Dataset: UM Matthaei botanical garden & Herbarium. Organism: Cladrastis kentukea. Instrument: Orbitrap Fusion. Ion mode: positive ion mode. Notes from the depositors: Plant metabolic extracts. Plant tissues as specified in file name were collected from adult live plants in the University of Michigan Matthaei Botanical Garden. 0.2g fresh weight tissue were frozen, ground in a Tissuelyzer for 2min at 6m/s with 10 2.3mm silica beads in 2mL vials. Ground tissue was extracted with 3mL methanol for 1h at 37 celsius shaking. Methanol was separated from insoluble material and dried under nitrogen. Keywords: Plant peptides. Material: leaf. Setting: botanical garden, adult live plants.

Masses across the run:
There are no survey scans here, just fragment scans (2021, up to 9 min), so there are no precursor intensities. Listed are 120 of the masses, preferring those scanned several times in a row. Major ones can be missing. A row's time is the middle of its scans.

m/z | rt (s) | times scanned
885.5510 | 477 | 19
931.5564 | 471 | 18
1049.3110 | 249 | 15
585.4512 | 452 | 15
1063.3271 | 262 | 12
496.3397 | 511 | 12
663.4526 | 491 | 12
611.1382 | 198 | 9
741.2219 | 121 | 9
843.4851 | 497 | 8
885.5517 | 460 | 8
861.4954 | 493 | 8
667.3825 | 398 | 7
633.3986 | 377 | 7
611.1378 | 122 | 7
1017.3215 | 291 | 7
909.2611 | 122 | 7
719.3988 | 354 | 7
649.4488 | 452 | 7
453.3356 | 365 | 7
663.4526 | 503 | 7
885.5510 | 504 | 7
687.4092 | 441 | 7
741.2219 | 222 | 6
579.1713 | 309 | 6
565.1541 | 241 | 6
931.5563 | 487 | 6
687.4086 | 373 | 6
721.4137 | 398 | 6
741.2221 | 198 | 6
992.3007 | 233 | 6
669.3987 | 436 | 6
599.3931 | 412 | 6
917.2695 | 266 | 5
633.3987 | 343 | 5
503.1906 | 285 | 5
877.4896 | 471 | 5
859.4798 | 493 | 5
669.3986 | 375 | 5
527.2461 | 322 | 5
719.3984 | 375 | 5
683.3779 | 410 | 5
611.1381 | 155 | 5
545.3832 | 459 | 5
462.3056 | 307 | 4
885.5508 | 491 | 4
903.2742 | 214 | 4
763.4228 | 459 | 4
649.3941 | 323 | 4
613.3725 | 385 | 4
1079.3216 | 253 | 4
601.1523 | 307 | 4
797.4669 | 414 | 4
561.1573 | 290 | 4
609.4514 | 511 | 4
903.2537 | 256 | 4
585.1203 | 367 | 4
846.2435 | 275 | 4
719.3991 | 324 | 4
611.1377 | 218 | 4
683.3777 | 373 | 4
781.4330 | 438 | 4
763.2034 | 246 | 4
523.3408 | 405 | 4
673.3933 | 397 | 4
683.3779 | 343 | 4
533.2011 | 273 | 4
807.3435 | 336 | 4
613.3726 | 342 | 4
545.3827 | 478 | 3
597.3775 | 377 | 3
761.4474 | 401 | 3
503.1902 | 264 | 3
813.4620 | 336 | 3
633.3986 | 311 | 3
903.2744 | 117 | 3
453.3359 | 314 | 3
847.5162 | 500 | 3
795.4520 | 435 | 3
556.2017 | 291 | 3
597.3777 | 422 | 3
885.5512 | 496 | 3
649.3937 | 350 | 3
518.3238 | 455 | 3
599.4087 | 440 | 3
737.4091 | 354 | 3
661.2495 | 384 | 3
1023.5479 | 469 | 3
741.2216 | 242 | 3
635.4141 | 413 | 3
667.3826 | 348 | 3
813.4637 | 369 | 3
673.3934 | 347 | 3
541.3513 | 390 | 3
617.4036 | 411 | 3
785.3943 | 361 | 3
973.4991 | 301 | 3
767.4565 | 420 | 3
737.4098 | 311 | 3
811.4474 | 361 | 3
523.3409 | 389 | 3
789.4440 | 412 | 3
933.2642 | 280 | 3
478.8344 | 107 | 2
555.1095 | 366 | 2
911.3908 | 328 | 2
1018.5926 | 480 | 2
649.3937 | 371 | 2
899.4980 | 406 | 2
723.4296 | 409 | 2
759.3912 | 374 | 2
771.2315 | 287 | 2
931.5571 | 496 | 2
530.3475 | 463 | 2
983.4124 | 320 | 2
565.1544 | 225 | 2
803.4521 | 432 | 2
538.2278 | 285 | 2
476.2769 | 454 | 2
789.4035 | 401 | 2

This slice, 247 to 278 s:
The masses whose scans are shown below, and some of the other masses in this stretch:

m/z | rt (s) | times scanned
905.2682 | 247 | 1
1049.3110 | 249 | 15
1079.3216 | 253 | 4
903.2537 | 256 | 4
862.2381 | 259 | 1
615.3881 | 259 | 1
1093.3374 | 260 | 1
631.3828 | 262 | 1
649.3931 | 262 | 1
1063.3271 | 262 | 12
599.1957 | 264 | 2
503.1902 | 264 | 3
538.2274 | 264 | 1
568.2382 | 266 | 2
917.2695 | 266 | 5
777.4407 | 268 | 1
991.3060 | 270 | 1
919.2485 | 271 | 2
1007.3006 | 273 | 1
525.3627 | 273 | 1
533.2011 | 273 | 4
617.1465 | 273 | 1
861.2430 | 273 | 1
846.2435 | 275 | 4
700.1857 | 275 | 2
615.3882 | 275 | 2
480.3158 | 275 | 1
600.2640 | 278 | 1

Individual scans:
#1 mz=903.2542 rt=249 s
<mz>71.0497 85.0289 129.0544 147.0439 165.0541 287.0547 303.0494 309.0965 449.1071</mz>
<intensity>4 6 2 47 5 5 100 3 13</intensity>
C42H47O22+; most likely C42H46O22 as [M+H]+. No structure assigned. Confidence 0.99. Likely class: Flavonoids.
Fragment ions: 85.0289 C4H5O2+ | 147.0439 C9H7O2+ | 165.0541 C9H9O3+ | 287.0547 C15H11O6+ | 303.0494 C15H11O7+ | 449.1071 C21H21O11+
Possible structures for C42H46O22 [M+H]+ (probability): CC1OC(OCC2OC(Oc3c(-c4ccc(O)c(O)c4)oc4cc(OC5OC(C)C(O)C(O)C5O)cc(O)c4c3=O)C(O)C(O)C2OC(=O)C=Cc2ccc(O)cc2)C(O)C(O)C1O: 0.19 | CC1OC(Oc2cc(O)c3c(=O)c(OC4OC(COC(=O)C=Cc5ccc(O)cc5)C(O)C(O)C4OC4OC(C)C(O)C(O)C4O)c(-c4ccc(O)c(O)c4)oc3c2)C(O)C(O)C1O: 0.12 | Sarmenoside II, CC1OC(Oc2cc(O)c3c(=O)c(OC4OC(C)C(O)C(O)C4OC4OC(COC(=O)C=Cc5ccc(O)cc5)C(O)C(O)C4O)c(-c4ccc(O)c(O)c4)oc3c2)C(O)C(O)C1O: 0.03 | something else: 0.66

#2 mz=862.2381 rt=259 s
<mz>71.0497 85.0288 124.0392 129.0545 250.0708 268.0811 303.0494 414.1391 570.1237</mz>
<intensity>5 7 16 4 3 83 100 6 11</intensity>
Best ion formula, uncertain: C39H44NO21+. Confidence 0.53.
Fragment ions: 71.0497 C4H7O+ | 85.0288 C4H5O2+ | 268.0811 C12H14NO6+ | 303.0494 C15H11O7+ | 414.1391 C18H24NO10+ | 570.1237 C27H24NO13+

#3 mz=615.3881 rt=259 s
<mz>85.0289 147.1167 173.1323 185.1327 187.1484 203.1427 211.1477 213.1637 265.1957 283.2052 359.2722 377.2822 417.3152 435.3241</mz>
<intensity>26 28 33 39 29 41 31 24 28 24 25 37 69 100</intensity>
Composition C36H55O8+; not identified further. Confidence 1.00.
Fragment ions: 85.0289 C4H5O2+ | 147.1167 C11H15+ | 173.1323 C13H17+ | 185.1327 C14H17+ | 187.1484 C14H19+ | 203.1427 C14H19O+ | 211.1477 C16H19+ | 213.1637 C16H21+ | 265.1957 C20H25+ | 283.2052 C20H27O+ | 359.2722 C27H35+ | 377.2822 C27H37O+ | 417.3152 C30H41O+ | 435.3241 C30H43O2+

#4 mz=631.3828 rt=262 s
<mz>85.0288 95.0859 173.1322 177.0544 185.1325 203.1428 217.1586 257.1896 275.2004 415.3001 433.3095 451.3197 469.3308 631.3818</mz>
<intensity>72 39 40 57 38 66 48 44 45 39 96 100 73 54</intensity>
Composition C36H55O9+; not identified further. Confidence 0.97.
Fragment ions: 85.0288 C4H5O2+ | 95.0859 C7H11+ | 173.1322 C13H17+ | 177.0544 C10H9O3+ | 185.1325 C14H17+ | 203.1428 C14H19O+ | 217.1586 C15H21O+ | 257.1896 C18H25O+ | 275.2004 C18H27O2+ | 433.3095 C30H41O2+ | 451.3197 C30H43O3+ | 469.3308 C30H45O4+ | 631.3818 precursor

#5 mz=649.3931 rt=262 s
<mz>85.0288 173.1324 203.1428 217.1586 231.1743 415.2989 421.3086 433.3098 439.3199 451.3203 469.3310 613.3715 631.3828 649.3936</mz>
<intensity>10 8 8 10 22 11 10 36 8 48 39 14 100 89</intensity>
C36H57O10+; most likely C36H56O10 as [M+H]+. No structure assigned. Confidence 0.84.
Fragment ions: 85.0288 C4H5O2+ | 173.1324 C13H17+ | 203.1428 C14H19O+ | 217.1586 C15H21O+ | 231.1743 C16H23O+ | 421.3086 C29H41O2+ | 439.3199 C29H43O3+ | 451.3203 C30H43O3+ | 469.3310 C30H45O4+ | 613.3715 C36H53O8+ | 631.3828 C36H55O9+ | 649.3936 precursor

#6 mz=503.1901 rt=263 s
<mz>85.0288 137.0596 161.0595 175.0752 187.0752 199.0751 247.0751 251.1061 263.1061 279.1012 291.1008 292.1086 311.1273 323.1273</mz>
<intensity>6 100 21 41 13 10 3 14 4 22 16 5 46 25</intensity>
Composition C26H31O10+; not identified further. Confidence 1.00.
Fragment ions: 85.0288 C4H5O2+ | 137.0596 C8H9O2+ | 161.0595 C10H9O2+ | 175.0752 C11H11O2+ | 187.0752 C12H11O2+ | 199.0751 C13H11O2+ | 251.1061 C17H15O2+ | 279.1012 C18H15O3+ | 291.1008 C19H15O3+ | 311.1273 C19H19O4+ | 323.1273 C20H19O4+

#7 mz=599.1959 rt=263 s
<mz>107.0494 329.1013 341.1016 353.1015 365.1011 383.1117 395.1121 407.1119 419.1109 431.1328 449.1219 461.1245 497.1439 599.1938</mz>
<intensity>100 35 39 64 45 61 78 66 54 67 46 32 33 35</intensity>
Tentatively Phloretin + C-Hex, C-Hex, O=C(CCc1ccc(O)cc1)c1c(O)c(C2OC(CO)C(O)C(O)C2O)c(O)c(C2OC(CO)C(O)C(O)C2O)c1O (C27H34O15, [M+H]+). Confidence 0.52.
Fragment ions: 107.0494 C7H7O+ | 329.1013 C18H17O6+ | 341.1016 C19H17O6+ | 419.1109 C24H19O7+ | 431.1328 C22H23O9+ | 449.1219 C25H21O8+ | 497.1439 C26H25O10+ | 599.1938 precursor
Possible structures for C27H34O15 [M+H]+ (probability): Phloretin + C-Hex, C-Hex, O=C(CCc1ccc(O)cc1)c1c(O)c(C2OC(CO)C(O)C(O)C2O)c(O)c(C2OC(CO)C(O)C(O)C2O)c1O: 0.52 | O=C(CCc1cc(C2OC(CO)C(O)C(O)C2O)c(O)c(C2OC(CO)C(O)C(O)C2O)c1)c1c(O)cc(O)cc1O: 0.03 | something else: 0.45

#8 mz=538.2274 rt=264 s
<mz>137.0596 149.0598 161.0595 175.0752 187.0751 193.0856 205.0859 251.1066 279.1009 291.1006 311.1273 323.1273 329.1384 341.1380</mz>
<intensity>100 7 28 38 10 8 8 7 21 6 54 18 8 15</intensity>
C26H32O11, seen as [M+NH4]+. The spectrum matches Dehydrodiconiferyl alcohol 4-O-beta-D-glucopyranoside, C(O)C=Cc1cc(OC)c2c(c1)C(CO)C(c1ccc(OC3OC(CO)C(O)C(O)C3O)c(OC)c1)O2 (MSI level 2). Regioisomers cannot be ruled out by MS2.
Fragment ions: 137.0596 C8H9O2+ | 149.0598 C9H9O2+ | 161.0595 C10H9O2+ | 175.0752 C11H11O2+ | 187.0751 C12H11O2+ | 193.0856 C11H13O3+ | 205.0859 C12H13O3+ | 251.1066 C17H15O2+ | 279.1009 C18H15O3+ | 291.1006 C19H15O3+ | 311.1273 C19H19O4+ | 329.1384 C19H21O5+ | 341.1380 C20H21O5+

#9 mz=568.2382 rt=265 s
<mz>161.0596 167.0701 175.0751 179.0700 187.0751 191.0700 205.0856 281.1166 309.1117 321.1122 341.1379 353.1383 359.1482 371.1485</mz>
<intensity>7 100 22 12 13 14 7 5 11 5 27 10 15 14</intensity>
[M+NH4]+ of C27H34O12; a weak lead is Scorzonoside, COc1cc(C2Oc3c(OC)cc(C=CCO)cc3C2CO)cc(OC)c1OC1OC(CO)C(O)C(O)C1O or something close to it. Confidence 0.52. Likely class: 2-arylbenzofuran flavonoids.
Fragment ions: 161.0596 C10H9O2+ | 167.0701 C9H11O3+ | 175.0751 C11H11O2+ | 179.0700 C10H11O3+ | 187.0751 C12H11O2+ | 191.0700 C11H11O3+ | 205.0856 C12H13O3+ | 281.1166 C18H17O3+ | 309.1117 C19H17O4+ | 341.1379 C20H21O5+ | 359.1482 C20H23O6+ | 371.1485 C21H23O6+
Possible structures for C27H34O12 [M+NH4]+ (probability): Scorzonoside, COc1cc(C2Oc3c(OC)cc(C=CCO)cc3C2CO)cc(OC)c1OC1OC(CO)C(O)C(O)C1O: 0.13 | COc1cc(C2Oc3c(OC)cc(C=CCO)cc3C2COC2OC(CO)C(O)C(O)C2O)cc(OC)c1O: 0.04 | something else: 0.83

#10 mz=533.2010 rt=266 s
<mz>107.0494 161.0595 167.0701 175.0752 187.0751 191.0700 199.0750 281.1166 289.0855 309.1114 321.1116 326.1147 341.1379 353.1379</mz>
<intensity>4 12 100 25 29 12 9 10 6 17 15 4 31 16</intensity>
[M+H-H2O]+ of C27H34O12; a weak lead is COc1cc(C2Oc3c(OC)cc(C=CCO)cc3C2COC2OC(CO)C(O)C(O)C2O)cc(OC)c1O or something close to it. Confidence 0.51. Likely class: 2-arylbenzofuran flavonoids.
Fragment ions: 161.0595 C10H9O2+ | 167.0701 C9H11O3+ | 175.0752 C11H11O2+ | 187.0751 C12H11O2+ | 191.0700 C11H11O3+ | 199.0750 C13H11O2+ | 281.1166 C18H17O3+ | 289.0855 C19H13O3+ | 309.1114 C19H17O4+ | 321.1116 C20H17O4+ | 341.1379 C20H21O5+ | 353.1379 C21H21O5+

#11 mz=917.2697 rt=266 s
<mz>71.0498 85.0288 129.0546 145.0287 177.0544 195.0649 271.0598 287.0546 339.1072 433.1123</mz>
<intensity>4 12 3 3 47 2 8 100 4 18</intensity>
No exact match. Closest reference: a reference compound, CC1OC(OCC2OC(Oc3c(-c4ccc(O)cc4)oc4cc(OC5OC(C)C(O)C(O)C5O)cc(O)c4c3=O)C(O)C(O)C2OC(=O)C=Cc2ccc(O)cc2)C(O)C(O)C1O ([M+H]+ 887.2604), shifted by +30.0106 (+CH2O). Likely C43H48O22, observed as [M+H]+. The scaffold is a hypothesis.
Fragment ions: 71.0498 C4H7O+ | 85.0288 C4H5O2+ | 129.0546 C6H9O3+ | 177.0544 C10H9O3+ | 195.0649 C10H11O4+ | 287.0546 C15H11O6+ | 339.1072 C16H19O8+ | 433.1123 C21H21O10+

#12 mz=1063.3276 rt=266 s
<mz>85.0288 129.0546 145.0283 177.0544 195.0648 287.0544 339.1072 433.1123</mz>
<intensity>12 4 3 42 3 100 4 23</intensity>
Composition C49H59O26+; not identified further. Confidence 1.00.
Fragment ions: 85.0288 C4H5O2+ | 129.0546 C6H9O3+ | 177.0544 C10H9O3+ | 287.0544 C15H11O6+ | 339.1072 C16H19O8+ | 433.1123 C21H21O10+

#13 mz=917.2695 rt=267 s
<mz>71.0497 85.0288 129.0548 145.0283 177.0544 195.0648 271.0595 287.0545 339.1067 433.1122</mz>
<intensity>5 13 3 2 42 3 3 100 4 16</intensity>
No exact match. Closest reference: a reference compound, CC1OC(OCC2OC(Oc3c(-c4ccc(O)cc4)oc4cc(OC5OC(C)C(O)C(O)C5O)cc(O)c4c3=O)C(O)C(O)C2OC(=O)C=Cc2ccc(O)cc2)C(O)C(O)C1O ([M+H]+ 887.2604), shifted by +30.0106 (+CH2O). Likely C43H48O22, observed as [M+H]+. The formula is firmer than the structure.
Fragment ions: 71.0497 C4H7O+ | 85.0288 C4H5O2+ | 129.0548 C6H9O3+ | 177.0544 C10H9O3+ | 195.0648 C10H11O4+ | 287.0545 C15H11O6+ | 339.1067 C16H19O8+ | 433.1122 C21H21O10+

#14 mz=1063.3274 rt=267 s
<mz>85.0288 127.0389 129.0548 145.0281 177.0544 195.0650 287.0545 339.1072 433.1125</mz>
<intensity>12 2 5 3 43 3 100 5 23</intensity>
Composition C49H59O26+; not identified further. Confidence 1.00.
Fragment ions: 85.0288 C4H5O2+ | 129.0548 C6H9O3+ | 177.0544 C10H9O3+ | 287.0545 C15H11O6+ | 339.1072 C16H19O8+ | 433.1125 C21H21O10+

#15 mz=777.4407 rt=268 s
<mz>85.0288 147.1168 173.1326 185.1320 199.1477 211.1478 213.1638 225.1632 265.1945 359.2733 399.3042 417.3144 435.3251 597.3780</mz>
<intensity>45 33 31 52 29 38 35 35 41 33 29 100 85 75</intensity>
Composition C42H65O13+; not identified further. Confidence 0.91.
Fragment ions: 85.0288 C4H5O2+ | 147.1168 C11H15+ | 173.1326 C13H17+ | 185.1320 C14H17+ | 199.1477 C15H19+ | 211.1478 C16H19+ | 213.1638 C16H21+ | 225.1632 C17H21+ | 265.1945 C20H25+ | 359.2733 C27H35+ | 399.3042 C30H39+ | 417.3144 C30H41O+ | 435.3251 C30H43O2+ | 597.3780 C36H53O7+

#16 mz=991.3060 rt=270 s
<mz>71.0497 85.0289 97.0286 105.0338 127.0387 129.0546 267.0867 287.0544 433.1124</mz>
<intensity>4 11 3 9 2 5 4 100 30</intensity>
Composition C46H55O24+; not identified further. Confidence 1.00. Likely class: Flavonoids.
Fragment ions: 85.0289 C4H5O2+ | 105.0338 C7H5O+ | 129.0546 C6H9O3+ | 267.0867 C13H15O6+ | 287.0544 C15H11O6+ | 433.1124 C21H21O10+

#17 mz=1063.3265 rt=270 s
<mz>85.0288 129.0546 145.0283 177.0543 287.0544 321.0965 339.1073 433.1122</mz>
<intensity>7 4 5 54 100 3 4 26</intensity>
Composition C49H59O26+; not identified further. Confidence 1.00. Likely class: Flavonoids.
Fragment ions: 85.0288 C4H5O2+ | 129.0546 C6H9O3+ | 145.0283 C9H5O2+ | 177.0543 C10H9O3+ | 287.0544 C15H11O6+ | 433.1122 C21H21O10+

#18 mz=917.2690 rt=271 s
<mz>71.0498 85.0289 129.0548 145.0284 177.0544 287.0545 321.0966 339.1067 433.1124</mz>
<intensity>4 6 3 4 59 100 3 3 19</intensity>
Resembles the [M+H]+ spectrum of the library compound (CC1OC(OCC2OC(Oc3c(-c4ccc(O)cc4)oc4cc(OC5OC(C)C(O)C(O)C5O)cc(O)c4c3=O)C(O)C(O)C2OC(=O)C=Cc2ccc(O)cc2)C(O)C(O)C1O, m/z 887.2604); the precursor differs by +CH2O. Formula C43H48O22, [M+H]+. Treat the relationship as a lead only.
Fragment ions: 71.0498 C4H7O+ | 85.0289 C4H5O2+ | 129.0548 C6H9O3+ | 177.0544 C10H9O3+ | 287.0545 C15H11O6+ | 321.0966 C16H17O7+ | 339.1067 C16H19O8+ | 433.1124 C21H21O10+

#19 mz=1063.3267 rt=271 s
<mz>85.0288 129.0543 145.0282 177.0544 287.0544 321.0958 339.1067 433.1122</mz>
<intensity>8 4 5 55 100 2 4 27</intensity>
Composition C49H59O26+; not identified further. Confidence 1.00. Likely class: Flavonoids.
Fragment ions: 85.0288 C4H5O2+ | 145.0282 C9H5O2+ | 177.0544 C10H9O3+ | 287.0544 C15H11O6+ | 433.1122 C21H21O10+

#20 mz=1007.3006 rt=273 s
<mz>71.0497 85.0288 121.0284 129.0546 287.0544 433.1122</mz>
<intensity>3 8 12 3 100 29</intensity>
Composition C46H55O25+; not identified further. Confidence 0.99. Likely class: Flavonoids.
Fragment ions: 85.0288 C4H5O2+ | 121.0284 C7H5O2+ | 287.0544 C15H11O6+ | 433.1122 C21H21O10+

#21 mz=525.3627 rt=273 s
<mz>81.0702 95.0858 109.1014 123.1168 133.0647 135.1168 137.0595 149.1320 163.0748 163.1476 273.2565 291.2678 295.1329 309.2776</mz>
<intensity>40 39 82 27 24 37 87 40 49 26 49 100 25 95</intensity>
Best ion formula, uncertain: C26H53O10+. A better scan would help confirm this. Confidence 0.66.
Fragment ions: 81.0702 C6H9+ | 95.0858 C7H11+ | 109.1014 C8H13+ | 123.1168 C9H15+ | 133.0647 C9H9O+ | 135.1168 C10H15+ | 137.0595 C8H9O2+ | 149.1320 C11H17+ | 163.0748 C10H11O2+ | 163.1476 C12H19+ | 273.2565 C20H33+

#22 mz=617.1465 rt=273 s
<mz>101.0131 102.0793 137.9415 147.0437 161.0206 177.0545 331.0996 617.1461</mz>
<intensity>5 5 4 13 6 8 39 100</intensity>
[M+Na]+ of C27H30O15; a weak lead is kaempferol-3-O-rutinoside, CC1OC(OCC2OC(Oc3c(-c4ccc(O)cc4)oc4cc(O)cc(O)c4c3=O)C(O)C(O)C2O)C(O)C(O)C1O or something close to it. Confidence 0.60.
Fragment ions: 147.0437 C9H7O2+ | 161.0206 C7H6NaO3+ | 177.0545 C10H9O3+ | 331.0996 C12H20NaO9+ | 617.1461 precursor

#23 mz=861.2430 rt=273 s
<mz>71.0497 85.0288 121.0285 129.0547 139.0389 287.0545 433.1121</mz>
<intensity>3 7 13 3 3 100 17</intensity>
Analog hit: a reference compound | CC1OC(OCC2OC(Oc3c(-c4ccc(O)cc4)oc4cc(OC5OC(C)C(O)C(O)C5O)cc(O)c4c3=O)C(O)C(O)C2OC(=O)C=Cc2ccc(O)cc2)C(O)C(O)C1O | [M+H]+ | delta -26.0157 | -C2H2. Ion C40H45O21+, neutral C40H44O21. Likely change: C2H2 fewer. The link is tentative.
Fragment ions: 71.0497 C4H7O+ | 85.0288 C4H5O2+ | 121.0285 C7H5O2+ | 129.0547 C6H9O3+ | 139.0389 C7H7O3+ | 287.0545 C15H11O6+ | 433.1121 C21H21O10+

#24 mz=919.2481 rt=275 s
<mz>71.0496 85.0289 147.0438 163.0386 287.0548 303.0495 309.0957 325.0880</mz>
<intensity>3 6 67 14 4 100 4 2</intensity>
Composition C42H47O23+; not identified further. Confidence 1.00. Likely class: Flavonoids.
Fragment ions: 85.0289 C4H5O2+ | 147.0438 C9H7O2+ | 163.0386 C9H7O3+ | 303.0495 C15H11O7+

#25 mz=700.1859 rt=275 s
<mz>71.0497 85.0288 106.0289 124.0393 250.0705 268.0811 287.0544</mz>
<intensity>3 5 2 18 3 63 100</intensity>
Best ion formula, uncertain: C33H34NO16+. Confidence 0.80.
Fragment ions: 85.0288 C4H5O2+ | 124.0393 C6H6NO2+ | 268.0811 C12H14NO6+ | 287.0544 C15H11O6+

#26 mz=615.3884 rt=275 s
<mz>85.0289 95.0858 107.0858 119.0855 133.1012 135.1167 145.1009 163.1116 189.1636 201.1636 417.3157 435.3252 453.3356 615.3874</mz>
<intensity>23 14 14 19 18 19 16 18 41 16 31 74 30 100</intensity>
Composition C36H55O8+; not identified further. Confidence 1.00.
Fragment ions: 85.0289 C4H5O2+ | 95.0858 C7H11+ | 107.0858 C8H11+ | 119.0855 C9H11+ | 133.1012 C10H13+ | 135.1167 C10H15+ | 145.1009 C11H13+ | 163.1116 C11H15O+ | 189.1636 C14H21+ | 201.1636 C15H21+ | 417.3157 C30H41O+ | 435.3252 C30H43O2+ | 453.3356 C30H45O3+ | 615.3874 precursor

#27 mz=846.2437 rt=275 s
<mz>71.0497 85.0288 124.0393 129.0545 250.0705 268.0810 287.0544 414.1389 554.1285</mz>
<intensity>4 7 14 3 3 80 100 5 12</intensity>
C39H44NO20+; most likely C39H43NO20 as [M+H]+. No structure assigned. Confidence 0.88.
Fragment ions: 71.0497 C4H7O+ | 85.0288 C4H5O2+ | 124.0393 C6H6NO2+ | 268.0810 C12H14NO6+ | 287.0544 C15H11O6+ | 414.1389 C18H24NO10+ | 554.1285 C27H24NO12+

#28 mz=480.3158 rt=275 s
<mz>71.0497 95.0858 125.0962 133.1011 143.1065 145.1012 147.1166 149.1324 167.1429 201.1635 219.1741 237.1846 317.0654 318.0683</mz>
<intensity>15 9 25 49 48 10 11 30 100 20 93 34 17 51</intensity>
C23H46NO9+; most likely C23H42O9 as [M+NH4]+. No structure assigned. Confidence 0.92.
Fragment ions: 71.0497 C4H7O+ | 95.0858 C7H11+ | 125.0962 C8H13O+ | 133.1011 C10H13+ | 143.1065 C8H15O2+ | 145.1012 C11H13+ | 147.1166 C11H15+ | 149.1324 C11H17+ | 167.1429 C11H19O+ | 201.1635 C15H21+ | 219.1741 C15H23O+ | 237.1846 C15H25O2+

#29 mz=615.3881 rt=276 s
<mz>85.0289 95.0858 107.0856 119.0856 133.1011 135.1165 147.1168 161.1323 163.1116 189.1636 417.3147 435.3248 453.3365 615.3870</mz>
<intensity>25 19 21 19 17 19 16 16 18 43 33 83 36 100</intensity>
Composition C36H55O8+; not identified further. Confidence 1.00.
Fragment ions: 85.0289 C4H5O2+ | 95.0858 C7H11+ | 107.0856 C8H11+ | 119.0856 C9H11+ | 133.1011 C10H13+ | 135.1165 C10H15+ | 147.1168 C11H15+ | 161.1323 C12H17+ | 163.1116 C11H15O+ | 189.1636 C14H21+ | 417.3147 C30H41O+ | 435.3248 C30H43O2+ | 453.3365 C30H45O3+ | 615.3870 precursor

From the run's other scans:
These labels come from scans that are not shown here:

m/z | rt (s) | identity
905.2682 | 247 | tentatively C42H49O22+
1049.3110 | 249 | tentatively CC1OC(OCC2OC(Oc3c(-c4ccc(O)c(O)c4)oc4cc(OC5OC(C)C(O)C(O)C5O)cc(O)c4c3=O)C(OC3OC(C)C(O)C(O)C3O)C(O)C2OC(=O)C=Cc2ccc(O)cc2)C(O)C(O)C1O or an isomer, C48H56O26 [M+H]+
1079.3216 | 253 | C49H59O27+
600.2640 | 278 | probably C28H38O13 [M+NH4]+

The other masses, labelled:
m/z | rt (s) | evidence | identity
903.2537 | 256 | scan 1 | probably C42H46O22 [M+H]+
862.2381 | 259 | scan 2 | tentatively C39H44NO21+
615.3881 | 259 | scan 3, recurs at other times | C36H55O8+ (perhaps background, or a peak's tail)
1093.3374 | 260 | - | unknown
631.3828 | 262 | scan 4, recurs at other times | C36H55O9+ (perhaps background, or a peak's tail)
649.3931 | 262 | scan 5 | probably C36H56O10 [M+H]+
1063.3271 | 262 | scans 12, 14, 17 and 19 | C49H59O26+
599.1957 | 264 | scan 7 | tentatively Phloretin + C-Hex, C-Hex, C27H34O15 [M+H]+
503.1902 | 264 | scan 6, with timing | probably [M+H-H2O]+ of the molecule that gives 538.2274 (C26H32O11)
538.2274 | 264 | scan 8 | putatively Dehydrodiconiferyl alcohol 4-O-beta-D-glucopyranoside or an isomer, C26H32O11 [M+NH4]+
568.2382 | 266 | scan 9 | tentatively Scorzonoside or an isomer, C27H34O12 [M+NH4]+
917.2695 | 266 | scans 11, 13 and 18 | probably C43H48O22 [M+H]+
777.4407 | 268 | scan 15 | C42H65O13+
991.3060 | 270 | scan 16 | C46H55O24+
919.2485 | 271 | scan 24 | C42H47O23+
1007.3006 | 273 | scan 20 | C46H55O25+
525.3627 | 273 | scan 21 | tentatively C26H53O10+
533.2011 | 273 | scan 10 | tentatively COc1cc(C2Oc3c(OC)cc(C=CCO)cc3C2COC2OC(CO)C(O)C(O)C2O)cc(OC)c1O or an isomer, C27H34O12 [M+H-H2O]+
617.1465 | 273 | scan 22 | tentatively kaempferol-3-O-rutinoside or an isomer, C27H30O15 [M+Na]+
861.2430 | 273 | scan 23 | probably C40H44O21 [M+H]+
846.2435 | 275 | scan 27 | probably C39H43NO20 [M+H]+
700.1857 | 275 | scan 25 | tentatively C33H34NO16+
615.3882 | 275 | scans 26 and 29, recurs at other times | C36H55O8+ (perhaps background, or a peak's tail)
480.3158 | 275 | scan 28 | probably C23H42O9 [M+NH4]+

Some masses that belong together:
- At 264 s, 2 masses probably come from one molecule, putatively Dehydrodiconiferyl alcohol 4-O-beta-D-glucopyranoside or an isomer (C26H32O11): 538.2274 [M+NH4]+ and 503.1902 [M+H-H2O]+.